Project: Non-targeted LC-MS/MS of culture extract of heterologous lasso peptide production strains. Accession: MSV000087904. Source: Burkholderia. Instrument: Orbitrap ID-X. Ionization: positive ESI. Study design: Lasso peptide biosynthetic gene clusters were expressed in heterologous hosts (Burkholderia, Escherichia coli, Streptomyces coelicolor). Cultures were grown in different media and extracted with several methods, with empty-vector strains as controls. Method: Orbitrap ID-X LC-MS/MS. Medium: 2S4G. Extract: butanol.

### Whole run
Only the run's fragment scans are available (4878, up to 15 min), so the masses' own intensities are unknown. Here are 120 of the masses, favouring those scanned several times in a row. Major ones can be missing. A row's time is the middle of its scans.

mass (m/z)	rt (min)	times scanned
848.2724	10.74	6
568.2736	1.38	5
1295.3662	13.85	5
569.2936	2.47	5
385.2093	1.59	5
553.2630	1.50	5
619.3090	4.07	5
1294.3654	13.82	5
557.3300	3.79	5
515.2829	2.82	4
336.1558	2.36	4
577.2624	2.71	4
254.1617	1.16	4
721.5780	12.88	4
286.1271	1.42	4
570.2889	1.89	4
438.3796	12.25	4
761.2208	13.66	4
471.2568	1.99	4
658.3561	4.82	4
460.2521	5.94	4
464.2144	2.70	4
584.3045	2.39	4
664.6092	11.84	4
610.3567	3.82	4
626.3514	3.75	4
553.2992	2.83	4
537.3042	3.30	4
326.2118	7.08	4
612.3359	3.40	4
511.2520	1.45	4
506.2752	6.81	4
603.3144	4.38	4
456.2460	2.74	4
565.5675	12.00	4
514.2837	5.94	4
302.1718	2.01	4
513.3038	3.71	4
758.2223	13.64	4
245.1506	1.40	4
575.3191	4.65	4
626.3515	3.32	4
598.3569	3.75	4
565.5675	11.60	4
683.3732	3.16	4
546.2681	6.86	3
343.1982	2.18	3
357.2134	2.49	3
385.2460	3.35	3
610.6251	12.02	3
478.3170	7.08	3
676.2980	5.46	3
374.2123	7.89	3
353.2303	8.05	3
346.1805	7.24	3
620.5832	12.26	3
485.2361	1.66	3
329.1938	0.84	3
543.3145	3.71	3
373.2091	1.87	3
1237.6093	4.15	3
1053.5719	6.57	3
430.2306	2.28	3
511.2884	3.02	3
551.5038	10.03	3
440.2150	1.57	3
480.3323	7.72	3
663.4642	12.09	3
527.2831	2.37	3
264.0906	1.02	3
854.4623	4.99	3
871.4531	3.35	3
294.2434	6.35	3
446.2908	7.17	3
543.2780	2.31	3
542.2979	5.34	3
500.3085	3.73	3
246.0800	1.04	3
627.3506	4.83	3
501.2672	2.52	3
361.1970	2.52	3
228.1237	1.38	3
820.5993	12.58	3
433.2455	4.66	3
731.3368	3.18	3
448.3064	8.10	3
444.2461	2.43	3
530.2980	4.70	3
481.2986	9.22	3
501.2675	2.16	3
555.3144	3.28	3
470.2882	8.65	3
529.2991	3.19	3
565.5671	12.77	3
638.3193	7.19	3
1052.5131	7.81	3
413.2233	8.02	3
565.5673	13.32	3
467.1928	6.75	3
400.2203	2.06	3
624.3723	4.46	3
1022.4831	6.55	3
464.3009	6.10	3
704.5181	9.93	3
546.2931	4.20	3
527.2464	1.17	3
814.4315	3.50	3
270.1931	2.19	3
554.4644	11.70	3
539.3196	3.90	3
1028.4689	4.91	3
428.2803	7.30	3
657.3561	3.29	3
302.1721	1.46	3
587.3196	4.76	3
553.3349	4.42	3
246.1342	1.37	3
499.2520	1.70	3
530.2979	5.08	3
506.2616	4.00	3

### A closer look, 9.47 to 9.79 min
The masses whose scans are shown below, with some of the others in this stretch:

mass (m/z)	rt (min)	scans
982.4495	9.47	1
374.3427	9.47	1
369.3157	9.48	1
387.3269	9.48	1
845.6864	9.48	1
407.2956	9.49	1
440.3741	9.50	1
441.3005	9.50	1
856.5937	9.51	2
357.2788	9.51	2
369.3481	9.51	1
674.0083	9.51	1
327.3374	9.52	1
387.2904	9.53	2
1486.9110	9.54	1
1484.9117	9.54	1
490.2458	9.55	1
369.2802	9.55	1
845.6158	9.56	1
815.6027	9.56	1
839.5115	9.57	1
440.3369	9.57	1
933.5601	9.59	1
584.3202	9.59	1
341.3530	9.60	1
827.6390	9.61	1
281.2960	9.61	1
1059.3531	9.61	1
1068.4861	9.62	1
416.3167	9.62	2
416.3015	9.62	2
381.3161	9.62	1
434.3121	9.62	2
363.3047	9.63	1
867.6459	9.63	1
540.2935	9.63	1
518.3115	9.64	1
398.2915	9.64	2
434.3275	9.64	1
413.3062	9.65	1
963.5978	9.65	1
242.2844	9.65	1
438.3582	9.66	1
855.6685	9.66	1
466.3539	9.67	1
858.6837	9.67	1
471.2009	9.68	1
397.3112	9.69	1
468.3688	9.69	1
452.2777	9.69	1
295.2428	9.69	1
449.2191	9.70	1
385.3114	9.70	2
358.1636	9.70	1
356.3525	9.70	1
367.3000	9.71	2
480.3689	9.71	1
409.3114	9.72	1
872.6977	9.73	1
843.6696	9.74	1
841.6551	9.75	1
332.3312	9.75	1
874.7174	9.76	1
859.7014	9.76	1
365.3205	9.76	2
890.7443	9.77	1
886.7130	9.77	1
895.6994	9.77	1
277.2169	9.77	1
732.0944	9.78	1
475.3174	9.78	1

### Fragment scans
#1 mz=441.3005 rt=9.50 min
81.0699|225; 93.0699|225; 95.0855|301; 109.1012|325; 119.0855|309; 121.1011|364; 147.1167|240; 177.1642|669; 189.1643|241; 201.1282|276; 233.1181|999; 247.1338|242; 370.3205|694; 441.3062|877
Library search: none. Formula: undetermined. By mass alone: 147.1167 C11H15+, 121.1011 C9H13+, 119.0855 C9H11+, 109.1012 C8H13+, 95.0855 C7H11+, 93.0699 C7H9+, 81.0699 C6H9+.

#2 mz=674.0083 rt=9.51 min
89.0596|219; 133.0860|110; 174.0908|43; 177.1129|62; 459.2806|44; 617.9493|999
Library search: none. Formula: undetermined. By mass alone: 133.0860 C6H13O3+, 89.0596 C4H9O2+. Possible markers: 89.0596 (polyethylene glycol unit).

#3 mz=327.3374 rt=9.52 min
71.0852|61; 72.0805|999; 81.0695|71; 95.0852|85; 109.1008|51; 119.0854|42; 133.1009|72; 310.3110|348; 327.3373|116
Likely formula C20H42N2O ([M+H]+, ion C20H43N2O+). Class: Fatty Acyls.
Assigned peaks:
  327.3373: C20H43N2O+ precursor
  310.3110: C20H40NO+ loss of NH3
  133.1009: C10H13+
  119.0854: C9H11+
  109.1008: C8H13+
  95.0852: C7H11+
  81.0695: C6H9+
  72.0805: C4H10N+
  71.0852: C5H11+
Possible structures for C20H42N2O [M+H]+ (probability):
  palmitoylputrescine, CCCCCCCCCCCCCCCC(=O)NCCCCN 13%
  other 87%

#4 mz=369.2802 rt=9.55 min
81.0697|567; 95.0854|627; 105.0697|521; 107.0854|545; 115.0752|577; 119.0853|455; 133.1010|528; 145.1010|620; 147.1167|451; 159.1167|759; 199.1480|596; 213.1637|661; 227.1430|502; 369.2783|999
Ion formula C25H37O2+; adduct and structure open. Class: Steroids and steroid derivatives.
Assigned peaks:
  369.2783: C25H37O2+ precursor
  227.1430: C16H19O+
  213.1637: C16H21+
  199.1480: C15H19+
  159.1167: C12H15+
  147.1167: C11H15+
  145.1010: C11H13+
  133.1010: C10H13+
  119.0853: C9H11+
  115.0752: C6H11O2+
  107.0854: C8H11+
  105.0697: C8H9+
  95.0854: C7H11+
  81.0697: C6H9+

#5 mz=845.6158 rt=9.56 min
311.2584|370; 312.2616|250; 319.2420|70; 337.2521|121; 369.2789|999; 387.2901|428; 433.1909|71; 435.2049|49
Ion formula C50H85O10+; adduct and structure open. Class: Steroids and steroid derivatives.
Assigned peaks:
  387.2901: C25H39O3+
  369.2789: C25H37O2+
  337.2521: C24H33O+
  319.2420: C24H31+
  311.2584: C19H35O3+

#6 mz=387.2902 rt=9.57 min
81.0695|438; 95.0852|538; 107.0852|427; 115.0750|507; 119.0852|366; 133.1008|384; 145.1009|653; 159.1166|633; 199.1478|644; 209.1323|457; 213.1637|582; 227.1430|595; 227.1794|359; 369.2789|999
Ion formula C25H39O3+; adduct and structure open.
Assigned peaks:
  369.2789: C25H37O2+ loss of H2O
  227.1794: C17H23+
  227.1430: C16H19O+
  213.1637: C16H21+
  209.1323: C16H17+
  199.1478: C15H19+
  159.1166: C12H15+
  145.1009: C11H13+
  133.1008: C10H13+
  119.0852: C9H11+
  115.0750: C6H11O2+
  107.0852: C8H11+
  95.0852: C7H11+
  81.0695: C6H9+

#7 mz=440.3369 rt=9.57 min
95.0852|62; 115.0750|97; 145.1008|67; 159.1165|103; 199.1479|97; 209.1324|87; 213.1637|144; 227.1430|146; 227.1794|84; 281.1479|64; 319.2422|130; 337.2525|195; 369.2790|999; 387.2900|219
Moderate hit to Cholic Acid, Methyl Ester, C(CC(C)C1CCC2C3C(O)CC4CC(O)CCC4(C)C3CC(O)C12C)C(=O)OC; C25H42O5 as [M+NH4]+. The formula is firmer than the structure. Class: Lipids and lipid-like molecules > Steroids and steroid derivatives.
Assigned peaks:
  387.2900: C25H39O3+ loss of 2 H2O + NH3
  369.2790: C25H37O2+
  337.2525: C24H33O+
  213.1637: C16H21+
  209.1324: C16H17+
  199.1479: C15H19+
  159.1165: C12H15+
  115.0750: C6H11O2+

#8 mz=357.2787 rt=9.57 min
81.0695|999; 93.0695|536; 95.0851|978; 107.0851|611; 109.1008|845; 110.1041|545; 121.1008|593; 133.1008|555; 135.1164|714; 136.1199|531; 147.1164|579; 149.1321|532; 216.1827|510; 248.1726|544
Ion formula C24H37O2+; adduct and structure open.
Assigned peaks:
  149.1321: C11H17+
  147.1164: C11H15+
  135.1164: C10H15+
  133.1008: C10H13+
  121.1008: C9H13+
  109.1008: C8H13+
  107.0851: C8H11+
  95.0851: C7H11+
  93.0695: C7H9+
  81.0695: C6H9+

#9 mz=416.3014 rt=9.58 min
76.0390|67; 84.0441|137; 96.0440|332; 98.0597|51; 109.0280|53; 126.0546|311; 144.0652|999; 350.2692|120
Best ion formula, uncertain: C22H42NO6+.
Assigned peaks:
  350.2692: C21H36NO3+
  144.0652: C6H10NO3+
  126.0546: C6H8NO2+
  109.0280: C6H5O2+
  98.0597: C5H8NO+
  96.0440: C5H6NO+
  84.0441: C4H6NO+
  76.0390: C2H6NO2+

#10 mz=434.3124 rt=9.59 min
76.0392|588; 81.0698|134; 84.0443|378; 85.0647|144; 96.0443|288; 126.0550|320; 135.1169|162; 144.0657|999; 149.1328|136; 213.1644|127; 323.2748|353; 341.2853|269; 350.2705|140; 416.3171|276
Likely formula C22H43NO7 ([M+H]+, ion C22H44NO7+).
Assigned peaks:
  350.2705: C21H36NO3+
  213.1644: C16H21+
  149.1328: C11H17+
  144.0657: C6H10NO3+
  135.1169: C10H15+
  126.0550: C6H8NO2+
  96.0443: C5H6NO+
  85.0647: C5H9O+
  84.0443: C4H6NO+
  81.0698: C6H9+
  76.0392: C2H6NO2+

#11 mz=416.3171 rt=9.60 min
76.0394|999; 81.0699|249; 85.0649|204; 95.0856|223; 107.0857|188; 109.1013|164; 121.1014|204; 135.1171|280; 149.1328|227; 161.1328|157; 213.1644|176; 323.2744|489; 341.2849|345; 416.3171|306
Ion formula C26H42NO3+; adduct and structure open. Class: Steroids and steroid derivatives.
Assigned peaks:
  416.3171: C26H42NO3+ precursor
  341.2849: C24H37O+ loss of C2H5NO2
  323.2744: C24H35+ loss of C2H7NO3
  213.1644: C16H21+
  161.1328: C12H17+
  149.1328: C11H17+
  135.1171: C10H15+
  121.1014: C9H13+
  109.1013: C8H13+
  107.0857: C8H11+
  95.0856: C7H11+
  85.0649: C5H9O+
  81.0699: C6H9+
  76.0394: C2H6NO2+

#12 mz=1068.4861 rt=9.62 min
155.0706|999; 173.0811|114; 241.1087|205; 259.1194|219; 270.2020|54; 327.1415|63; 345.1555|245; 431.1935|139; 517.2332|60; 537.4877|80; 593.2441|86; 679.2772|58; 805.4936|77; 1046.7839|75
Ion formula C48H78NO25+; adduct and structure open.
Assigned peaks:
  805.4936: C41H73O15+
  593.2441: C26H41O15+
  431.1935: C23H29NO7+•
  345.1555: C16H25O8+
  259.1194: C15H17NO3+•
  173.0811: C8H13O4+
  155.0706: C8H11O3+

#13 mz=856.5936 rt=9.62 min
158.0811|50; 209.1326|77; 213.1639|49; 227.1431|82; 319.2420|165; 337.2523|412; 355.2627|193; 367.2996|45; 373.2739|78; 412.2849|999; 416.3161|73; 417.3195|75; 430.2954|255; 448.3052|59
Tentatively CC(CCC(=O)OC1CCC2(C)C(C1)CC(O)C1C2CC(O)C2(C)C(C(C)CCC(=O)NCC(=O)O)CCC12)C1CCC2C3C(O)CC4CC(O)CCC4(C)C3CC(O)C12C or a related isomer (C50H81NO10, [M+H]+). Class: Steroids and steroid derivatives.
Assigned peaks:
  448.3052: C26H42NO5+
  430.2954: C26H40NO4+
  416.3161: C26H42NO3+
  412.2849: C26H38NO3+
  373.2739: C24H37O3+
  367.2996: C26H39O+
  355.2627: C24H35O2+
  337.2523: C24H33O+
  319.2420: C24H31+
  227.1431: C16H19O+
  213.1639: C16H21+
  209.1326: C16H17+
  158.0811: C7H12NO3+
Possible structures for C50H81NO10 [M+H]+ (probability):
  CC(CCC(=O)OC1CCC2(C)C(C1)CC(O)C1C2CC(O)C2(C)C(C(C)CCC(=O)NCC(=O)O)CCC12)C1CCC2C3C(O)CC4CC(O)CCC4(C)C3CC(O)C12C 32%
  CC(CCC(=O)NCC(=O)OC1CCC2(C)C(C1)CC(O)C1C2CC(O)C2(C)C(C(C)CCC(=O)O)CCC12)C1CCC2C3C(O)CC4CC(O)CCC4(C)C3CC(O)C12C 25%
  other 43%

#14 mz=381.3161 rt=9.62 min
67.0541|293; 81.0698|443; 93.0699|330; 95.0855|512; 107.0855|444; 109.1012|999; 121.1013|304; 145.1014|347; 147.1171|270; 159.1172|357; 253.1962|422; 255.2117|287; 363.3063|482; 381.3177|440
Ion formula C27H41O+; adduct and structure open. Class: Steroids and steroid derivatives.
Assigned peaks:
  381.3177: C27H41O+ precursor
  363.3063: C27H39+ loss of H2O
  255.2117: C19H27+
  253.1962: C19H25+
  159.1172: C12H15+
  147.1171: C11H15+
  145.1014: C11H13+
  121.1013: C9H13+
  109.1012: C8H13+
  107.0855: C8H11+
  95.0855: C7H11+
  93.0699: C7H9+
  81.0698: C6H9+
  67.0541: C5H7+

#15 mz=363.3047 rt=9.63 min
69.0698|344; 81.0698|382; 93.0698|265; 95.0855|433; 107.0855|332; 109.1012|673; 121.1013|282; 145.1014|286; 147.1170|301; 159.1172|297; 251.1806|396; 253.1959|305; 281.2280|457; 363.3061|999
Likely formula C27H42O2 ([M+H-2H2O]+, ion C27H39+).
Assigned peaks:
  363.3061: C27H39+ precursor
  253.1959: C19H25+
  251.1806: C19H23+
  159.1172: C12H15+
  147.1170: C11H15+
  145.1014: C11H13+
  121.1013: C9H13+
  109.1012: C8H13+
  107.0855: C8H11+
  95.0855: C7H11+
  93.0698: C7H9+
  81.0698: C6H9+
  69.0698: C5H9+
Possible structures for C27H42O2 [M+H-2H2O]+ (probability):
  CC(C)=CC(O)CC(C)C1CC=C2C3=C(CCC21C)C1(C)CCC(O)CC1CC3 (in silico) 8%
  CC(CC=CC(C)(C)O)C1CCC2C3=CC=C4CC(O)CCC4(C)C3CCC21C (in silico) 4%
  other 88%

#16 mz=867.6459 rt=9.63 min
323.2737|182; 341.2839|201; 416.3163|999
Ion formula C52H87N2O8+; adduct and structure open. Class: Steroids and steroid derivatives.
Assigned peaks:
  416.3163: C26H42NO3+
  341.2839: C24H37O+
  323.2737: C24H35+

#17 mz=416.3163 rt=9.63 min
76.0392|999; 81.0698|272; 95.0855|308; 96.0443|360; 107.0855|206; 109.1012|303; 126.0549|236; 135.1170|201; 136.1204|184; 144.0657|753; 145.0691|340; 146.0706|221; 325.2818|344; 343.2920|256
Ion formula C26H42NO3+; adduct and structure open.
Assigned peaks:
  144.0657: C6H10NO3+
  135.1170: C10H15+
  126.0549: C6H8NO2+
  109.1012: C8H13+
  107.0855: C8H11+
  96.0443: C5H6NO+
  95.0855: C7H11+
  81.0698: C6H9+
  76.0392: C2H6NO2+

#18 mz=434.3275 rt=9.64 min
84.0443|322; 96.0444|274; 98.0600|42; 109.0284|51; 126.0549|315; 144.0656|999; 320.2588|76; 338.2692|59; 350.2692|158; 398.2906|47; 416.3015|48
Likely Glycolithocholic acid, CC(CCC(=O)NCC(=O)O)C1CCC2C3CCC4CC(O)CCC4(C)C3CCC12C or a close isomer (C26H43NO4, [M+H]+). This scan alone may not settle the call.
Assigned peaks:
  350.2692: C21H36NO3+ loss of C5H8O
  338.2692: C20H36NO3+ loss of C6H8O
  320.2588: C20H34NO2+
  144.0656: C6H10NO3+
  126.0549: C6H8NO2+
  109.0284: C6H5O2+
  98.0600: C5H8NO+
  96.0444: C5H6NO+
  84.0443: C4H6NO+
Possible structures for C26H43NO4 [M+H]+ (probability):
  Glycolithocholic acid, CC(CCC(=O)NCC(=O)O)C1CCC2C3CCC4CC(O)CCC4(C)C3CCC12C 22%
  CC(CC(O)C(=O)NCC(=O)O)C1CCC2C3CCC4CCCCC4(C)C3CCC12C 3%
  other 75%

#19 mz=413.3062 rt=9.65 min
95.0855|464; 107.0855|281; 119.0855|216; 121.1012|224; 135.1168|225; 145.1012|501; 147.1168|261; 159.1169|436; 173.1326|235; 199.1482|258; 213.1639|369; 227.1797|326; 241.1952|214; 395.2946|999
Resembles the [M+H-2H2O]+ spectrum of a known compound (CC(CCCC(CO)C(=O)O)C1CCC2C3C(O)CC4CC(O)CCC4(C)C3CC(O)C12C, m/z 431.3156); the precursor differs by -H2O. That gives C27H41O3+. Treat the relationship as a lead only.
Assigned peaks:
  395.2946: C27H39O2+ loss of H2O
  241.1952: C18H25+
  227.1797: C17H23+
  213.1639: C16H21+
  199.1482: C15H19+
  173.1326: C13H17+
  159.1169: C12H15+
  147.1168: C11H15+
  145.1012: C11H13+
  135.1168: C10H15+
  121.1012: C9H13+
  119.0855: C9H11+
  107.0855: C8H11+
  95.0855: C7H11+

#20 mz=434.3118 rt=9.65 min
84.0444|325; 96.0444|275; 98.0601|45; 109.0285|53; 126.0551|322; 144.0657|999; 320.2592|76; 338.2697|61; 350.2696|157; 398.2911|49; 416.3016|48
Likely formula C22H43NO7 ([M+H]+, ion C22H44NO7+). Class: Organooxygen compounds.
Assigned peaks:
  416.3016: C22H42NO6+ loss of H2O
  398.2911: C22H40NO5+ loss of 2 H2O
  350.2696: C21H36NO3+
  338.2697: C20H36NO3+
  320.2592: C20H34NO2+
  144.0657: C6H10NO3+
  126.0551: C6H8NO2+
  109.0285: C6H5O2+
  98.0601: C5H8NO+
  96.0444: C5H6NO+
  84.0444: C4H6NO+
Possible structures for C22H43NO7 [M+H]+ (probability):
  CCCCCCCCCCCCCC(O)CC(=O)NC1C(O)OC(CO)C(O)C1O (in silico) 8%
  CCCCCCCCCCCCCC(O)CC(=O)NC(C=O)C(O)C(O)C(O)CO (in silico) 7%
  other 85%

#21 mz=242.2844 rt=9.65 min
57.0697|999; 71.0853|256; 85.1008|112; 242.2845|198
Ion formula C16H36N+; adduct and structure open. Class: Organonitrogen compounds.
Assigned peaks:
  242.2845: C16H36N+ precursor
  85.1008: C6H13+
  71.0853: C5H11+
  57.0697: C4H9+

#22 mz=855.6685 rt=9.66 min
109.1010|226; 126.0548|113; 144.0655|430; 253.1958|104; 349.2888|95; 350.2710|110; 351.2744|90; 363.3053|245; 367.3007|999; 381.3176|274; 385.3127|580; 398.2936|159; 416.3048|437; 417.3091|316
Best ion formula, uncertain: C48H91N2O10+.
Assigned peaks:
  416.3048: C25H40N2O3+•
  398.2936: C25H38N2O2+•
  367.3007: C26H39O+
  363.3053: C27H39+
  351.2744: C18H39O6+
  350.2710: C24H34N2+•
  349.2888: C26H37+
  253.1958: C19H25+
  144.0655: C6H10NO3+
  126.0548: C6H8NO2+
  109.1010: C8H13+

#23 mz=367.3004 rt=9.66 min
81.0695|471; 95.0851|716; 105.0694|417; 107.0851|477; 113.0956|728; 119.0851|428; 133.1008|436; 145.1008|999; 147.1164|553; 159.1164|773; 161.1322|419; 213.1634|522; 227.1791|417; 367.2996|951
Formula only (level 4): ion C26H39O+; adduct uncertain.
Assigned peaks:
  367.2996: C26H39O+ precursor
  227.1791: C17H23+
  213.1634: C16H21+
  161.1322: C12H17+
  159.1164: C12H15+
  147.1164: C11H15+
  145.1008: C11H13+
  133.1008: C10H13+
  119.0851: C9H11+
  113.0956: C7H13O+
  107.0851: C8H11+
  105.0694: C8H9+
  95.0851: C7H11+
  81.0695: C6H9+

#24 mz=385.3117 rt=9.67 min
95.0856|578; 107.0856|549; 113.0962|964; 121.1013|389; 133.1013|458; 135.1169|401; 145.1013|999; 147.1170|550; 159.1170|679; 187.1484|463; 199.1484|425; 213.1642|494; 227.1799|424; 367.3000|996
Ion formula C26H41O2+; adduct and structure open. Class: Steroids and steroid derivatives.
Assigned peaks:
  367.3000: C26H39O+ loss of H2O
  227.1799: C17H23+
  213.1642: C16H21+
  199.1484: C15H19+
  187.1484: C14H19+
  159.1170: C12H15+
  147.1170: C11H15+
  145.1013: C11H13+
  135.1169: C10H15+
  133.1013: C10H13+
  121.1013: C9H13+
  113.0962: C7H13O+
  107.0856: C8H11+
  95.0856: C7H11+

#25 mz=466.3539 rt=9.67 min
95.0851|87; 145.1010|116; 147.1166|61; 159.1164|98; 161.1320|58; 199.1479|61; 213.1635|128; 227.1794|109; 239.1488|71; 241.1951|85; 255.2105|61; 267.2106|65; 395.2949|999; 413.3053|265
Ion formula C27H48NO5+; adduct and structure open. Class: Steroids and steroid derivatives.
Assigned peaks:
  413.3053: C27H41O3+ loss of 2 H2O + NH3
  395.2949: C27H39O2+
  255.2105: C19H27+
  241.1951: C18H25+
  227.1794: C17H23+
  213.1635: C16H21+
  199.1479: C15H19+
  161.1320: C12H17+
  159.1164: C12H15+
  147.1166: C11H15+
  145.1010: C11H13+
  95.0851: C7H11+

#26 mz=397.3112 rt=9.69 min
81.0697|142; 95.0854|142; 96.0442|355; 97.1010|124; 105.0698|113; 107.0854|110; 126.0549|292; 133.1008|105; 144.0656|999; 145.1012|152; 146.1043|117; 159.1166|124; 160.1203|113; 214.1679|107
Ion formula C27H41O2+; adduct and structure open. This scan alone may not settle the call. Some main peaks are unassigned, so the spectrum may be mixed.

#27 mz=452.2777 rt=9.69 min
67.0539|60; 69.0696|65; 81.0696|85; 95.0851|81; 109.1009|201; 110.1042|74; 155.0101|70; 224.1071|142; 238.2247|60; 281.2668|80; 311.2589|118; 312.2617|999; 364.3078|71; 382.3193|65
Best ion formula, uncertain: C21H43NO7P+.

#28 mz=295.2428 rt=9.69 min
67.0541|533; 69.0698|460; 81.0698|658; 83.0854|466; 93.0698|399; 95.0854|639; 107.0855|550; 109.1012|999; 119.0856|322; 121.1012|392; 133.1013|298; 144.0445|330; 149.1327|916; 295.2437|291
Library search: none. Ranked ion formulas (unconfirmed): C22H31+, score 0.82. Under C22H31+: fragment formulas: 149.1327 C11H17+, 133.1013 C10H13+, 121.1012 C9H13+, 119.0856 C9H11+, 109.1012 C8H13+, 107.0855 C8H11+, 95.0854 C7H11+, 93.0698 C7H9+, 83.0854 C6H11+, 81.0698 C6H9+, 69.0698 C5H9+, 67.0541 C5H7+.

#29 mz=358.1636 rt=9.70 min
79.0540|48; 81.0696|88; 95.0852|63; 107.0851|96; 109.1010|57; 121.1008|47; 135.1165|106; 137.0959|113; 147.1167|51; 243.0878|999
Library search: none. Formula: undetermined. By mass alone: 147.1167 C11H15+, 137.0959 C9H13O+, 135.1165 C10H15+, 109.1010 C8H13+, 107.0851 C8H11+, 95.0852 C7H11+, 81.0696 C6H9+.

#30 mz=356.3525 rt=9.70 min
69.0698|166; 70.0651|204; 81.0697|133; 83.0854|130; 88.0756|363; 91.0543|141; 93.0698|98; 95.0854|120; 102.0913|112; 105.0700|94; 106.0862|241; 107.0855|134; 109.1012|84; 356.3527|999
Best ion formula, uncertain: C22H46NO2+.
Assigned peaks:
  356.3527: C22H46NO2+ precursor
  109.1012: C8H13+
  107.0855: C8H11+
  105.0700: C8H9+
  95.0854: C7H11+
  93.0698: C7H9+
  91.0543: C7H7+
  83.0854: C6H11+
  81.0697: C6H9+
  69.0698: C5H9+

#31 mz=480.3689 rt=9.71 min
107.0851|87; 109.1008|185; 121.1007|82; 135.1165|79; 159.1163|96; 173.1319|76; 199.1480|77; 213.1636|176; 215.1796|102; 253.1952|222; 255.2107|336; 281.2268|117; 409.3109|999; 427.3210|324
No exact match. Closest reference: trihydroxycholestanoic acid, CC(CCCC(C)C1CCC2C3C(O)CC4CC(O)CCC4(C)C3CC(O)C12C)C(=O)O ([M+NH4]+ 468.3684), shifted by +12.0000 (+C). Ion C28H50NO5+, neutral C28H46O5. The scaffold is a hypothesis.
Assigned peaks:
  427.3210: C28H43O3+ loss of 2 H2O + NH3
  409.3109: C28H41O2+
  255.2107: C19H27+
  253.1952: C19H25+
  215.1796: C16H23+
  213.1636: C16H21+
  199.1480: C15H19+
  173.1319: C13H17+
  159.1163: C12H15+
  135.1165: C10H15+
  121.1007: C9H13+
  109.1008: C8H13+
  107.0851: C8H11+

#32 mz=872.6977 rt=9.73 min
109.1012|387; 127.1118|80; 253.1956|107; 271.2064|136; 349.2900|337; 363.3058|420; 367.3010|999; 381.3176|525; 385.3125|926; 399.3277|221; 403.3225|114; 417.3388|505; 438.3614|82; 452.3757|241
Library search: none. Formula: undetermined. By mass alone: 127.1118 C8H15O+, 109.1012 C8H13+.

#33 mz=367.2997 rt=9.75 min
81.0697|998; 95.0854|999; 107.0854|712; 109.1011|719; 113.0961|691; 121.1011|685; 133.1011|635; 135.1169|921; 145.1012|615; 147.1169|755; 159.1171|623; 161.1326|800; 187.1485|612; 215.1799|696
Ion formula C26H39O+; adduct and structure open. Class: Steroids and steroid derivatives.
Assigned peaks:
  215.1799: C16H23+
  187.1485: C14H19+
  161.1326: C12H17+
  159.1171: C12H15+
  147.1169: C11H15+
  145.1012: C11H13+
  135.1169: C10H15+
  133.1011: C10H13+
  121.1011: C9H13+
  113.0961: C7H13O+
  109.1011: C8H13+
  107.0854: C8H11+
  95.0854: C7H11+
  81.0697: C6H9+

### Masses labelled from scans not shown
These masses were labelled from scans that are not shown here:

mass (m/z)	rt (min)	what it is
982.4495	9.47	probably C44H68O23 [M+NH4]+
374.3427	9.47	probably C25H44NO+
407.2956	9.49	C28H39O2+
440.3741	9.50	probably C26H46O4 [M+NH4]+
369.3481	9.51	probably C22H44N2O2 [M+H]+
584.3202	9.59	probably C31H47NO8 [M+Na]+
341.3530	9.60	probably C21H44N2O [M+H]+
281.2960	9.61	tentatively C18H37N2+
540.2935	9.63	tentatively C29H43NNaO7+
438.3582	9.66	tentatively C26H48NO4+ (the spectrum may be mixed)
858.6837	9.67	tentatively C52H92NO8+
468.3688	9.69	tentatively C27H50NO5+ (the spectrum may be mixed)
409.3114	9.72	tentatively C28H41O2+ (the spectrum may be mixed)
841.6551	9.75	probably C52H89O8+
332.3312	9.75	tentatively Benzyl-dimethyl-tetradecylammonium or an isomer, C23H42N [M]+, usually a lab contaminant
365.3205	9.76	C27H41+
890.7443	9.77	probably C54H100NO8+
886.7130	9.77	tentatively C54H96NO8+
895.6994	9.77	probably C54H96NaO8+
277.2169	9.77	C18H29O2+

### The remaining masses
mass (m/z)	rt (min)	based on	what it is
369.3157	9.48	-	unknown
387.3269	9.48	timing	probably [M+H-2H2O]+ of the molecule that gives 440.3741 (C26H46O4)
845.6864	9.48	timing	probably [2M+H]+ of the molecule that gives 440.3741 (C26H46O4)
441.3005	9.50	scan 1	unknown
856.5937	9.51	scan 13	tentatively CC(CCC(=O)OC1CCC2(C)C(C1)CC(O)C1C2CC(O)C2(C)C(C(C)CCC(=O)NCC(=O)O)CCC12)C1CCC2C3C(O)CC4CC(O)CCC4(C)C3CC(O)C12C or an isomer, C50H81NO10 [M+H]+
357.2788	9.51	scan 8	C24H37O2+
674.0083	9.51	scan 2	unknown
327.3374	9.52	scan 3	probably C20H42N2O [M+H]+
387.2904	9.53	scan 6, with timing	probably [M+H-2H2O]+ of the molecule that gives 440.3369 (tentatively Cholic Acid, Methyl Ester or an isomer)
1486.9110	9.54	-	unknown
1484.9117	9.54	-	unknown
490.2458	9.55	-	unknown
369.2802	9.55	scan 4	C25H37O2+
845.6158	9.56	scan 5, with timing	probably [2M+H]+ of the molecule that gives 440.3369 (tentatively Cholic Acid, Methyl Ester or an isomer)
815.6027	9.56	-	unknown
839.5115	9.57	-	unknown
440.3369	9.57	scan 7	tentatively Cholic Acid, Methyl Ester or an isomer, C25H42O5 [M+NH4]+
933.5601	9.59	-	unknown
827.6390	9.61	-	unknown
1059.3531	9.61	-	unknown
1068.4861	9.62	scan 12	C48H78NO25+
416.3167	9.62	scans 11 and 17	C26H42NO3+
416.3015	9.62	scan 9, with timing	probably [M+H-H2O]+ of the molecule that gives 434.3121 (C22H43NO7)
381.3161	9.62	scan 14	C27H41O+
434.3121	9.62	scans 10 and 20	probably C22H43NO7 [M+H]+
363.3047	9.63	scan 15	probably C27H42O2 [M+H-2H2O]+
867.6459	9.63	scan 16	C52H87N2O8+
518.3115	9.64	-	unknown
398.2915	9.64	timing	probably [M+H-2H2O]+ of the molecule that gives 434.3121 (C22H43NO7)
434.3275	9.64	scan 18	likely Glycolithocholic acid or an isomer, C26H43NO4 [M+H]+
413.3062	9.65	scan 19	C27H41O3+
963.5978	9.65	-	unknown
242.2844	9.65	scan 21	C16H36N+
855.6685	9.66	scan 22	tentatively C48H91N2O10+
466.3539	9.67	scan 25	C27H48NO5+
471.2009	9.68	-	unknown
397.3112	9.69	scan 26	probably C27H41O2+ (the spectrum may be mixed)
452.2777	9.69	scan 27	tentatively C21H43NO7P+
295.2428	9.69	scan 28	unknown
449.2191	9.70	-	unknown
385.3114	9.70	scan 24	C26H41O2+
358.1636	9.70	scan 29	unknown
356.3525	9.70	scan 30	tentatively C22H46NO2+
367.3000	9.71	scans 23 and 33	C26H39O+
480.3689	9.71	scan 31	probably C28H46O5 [M+NH4]+
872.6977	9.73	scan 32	unknown
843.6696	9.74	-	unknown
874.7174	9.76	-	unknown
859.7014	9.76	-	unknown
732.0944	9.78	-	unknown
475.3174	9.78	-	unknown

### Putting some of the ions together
- At 9.50 min, 3 masses probably come from one molecule, C26H46O4: 440.3741 [M+NH4]+, 387.3269 [M+H-2H2O]+ and 845.6864 [2M+H]+.
- At 9.57 min, 3 masses probably come from one molecule, tentatively Cholic Acid, Methyl Ester or an isomer (C25H42O5): 440.3369 [M+NH4]+, 387.2904 [M+H-2H2O]+ and 845.6158 [2M+H]+.
- At 9.62 min, 3 masses probably come from one molecule, C22H43NO7: 434.3121 [M+H]+, 416.3015 [M+H-H2O]+ and 398.2915 [M+H-2H2O]+.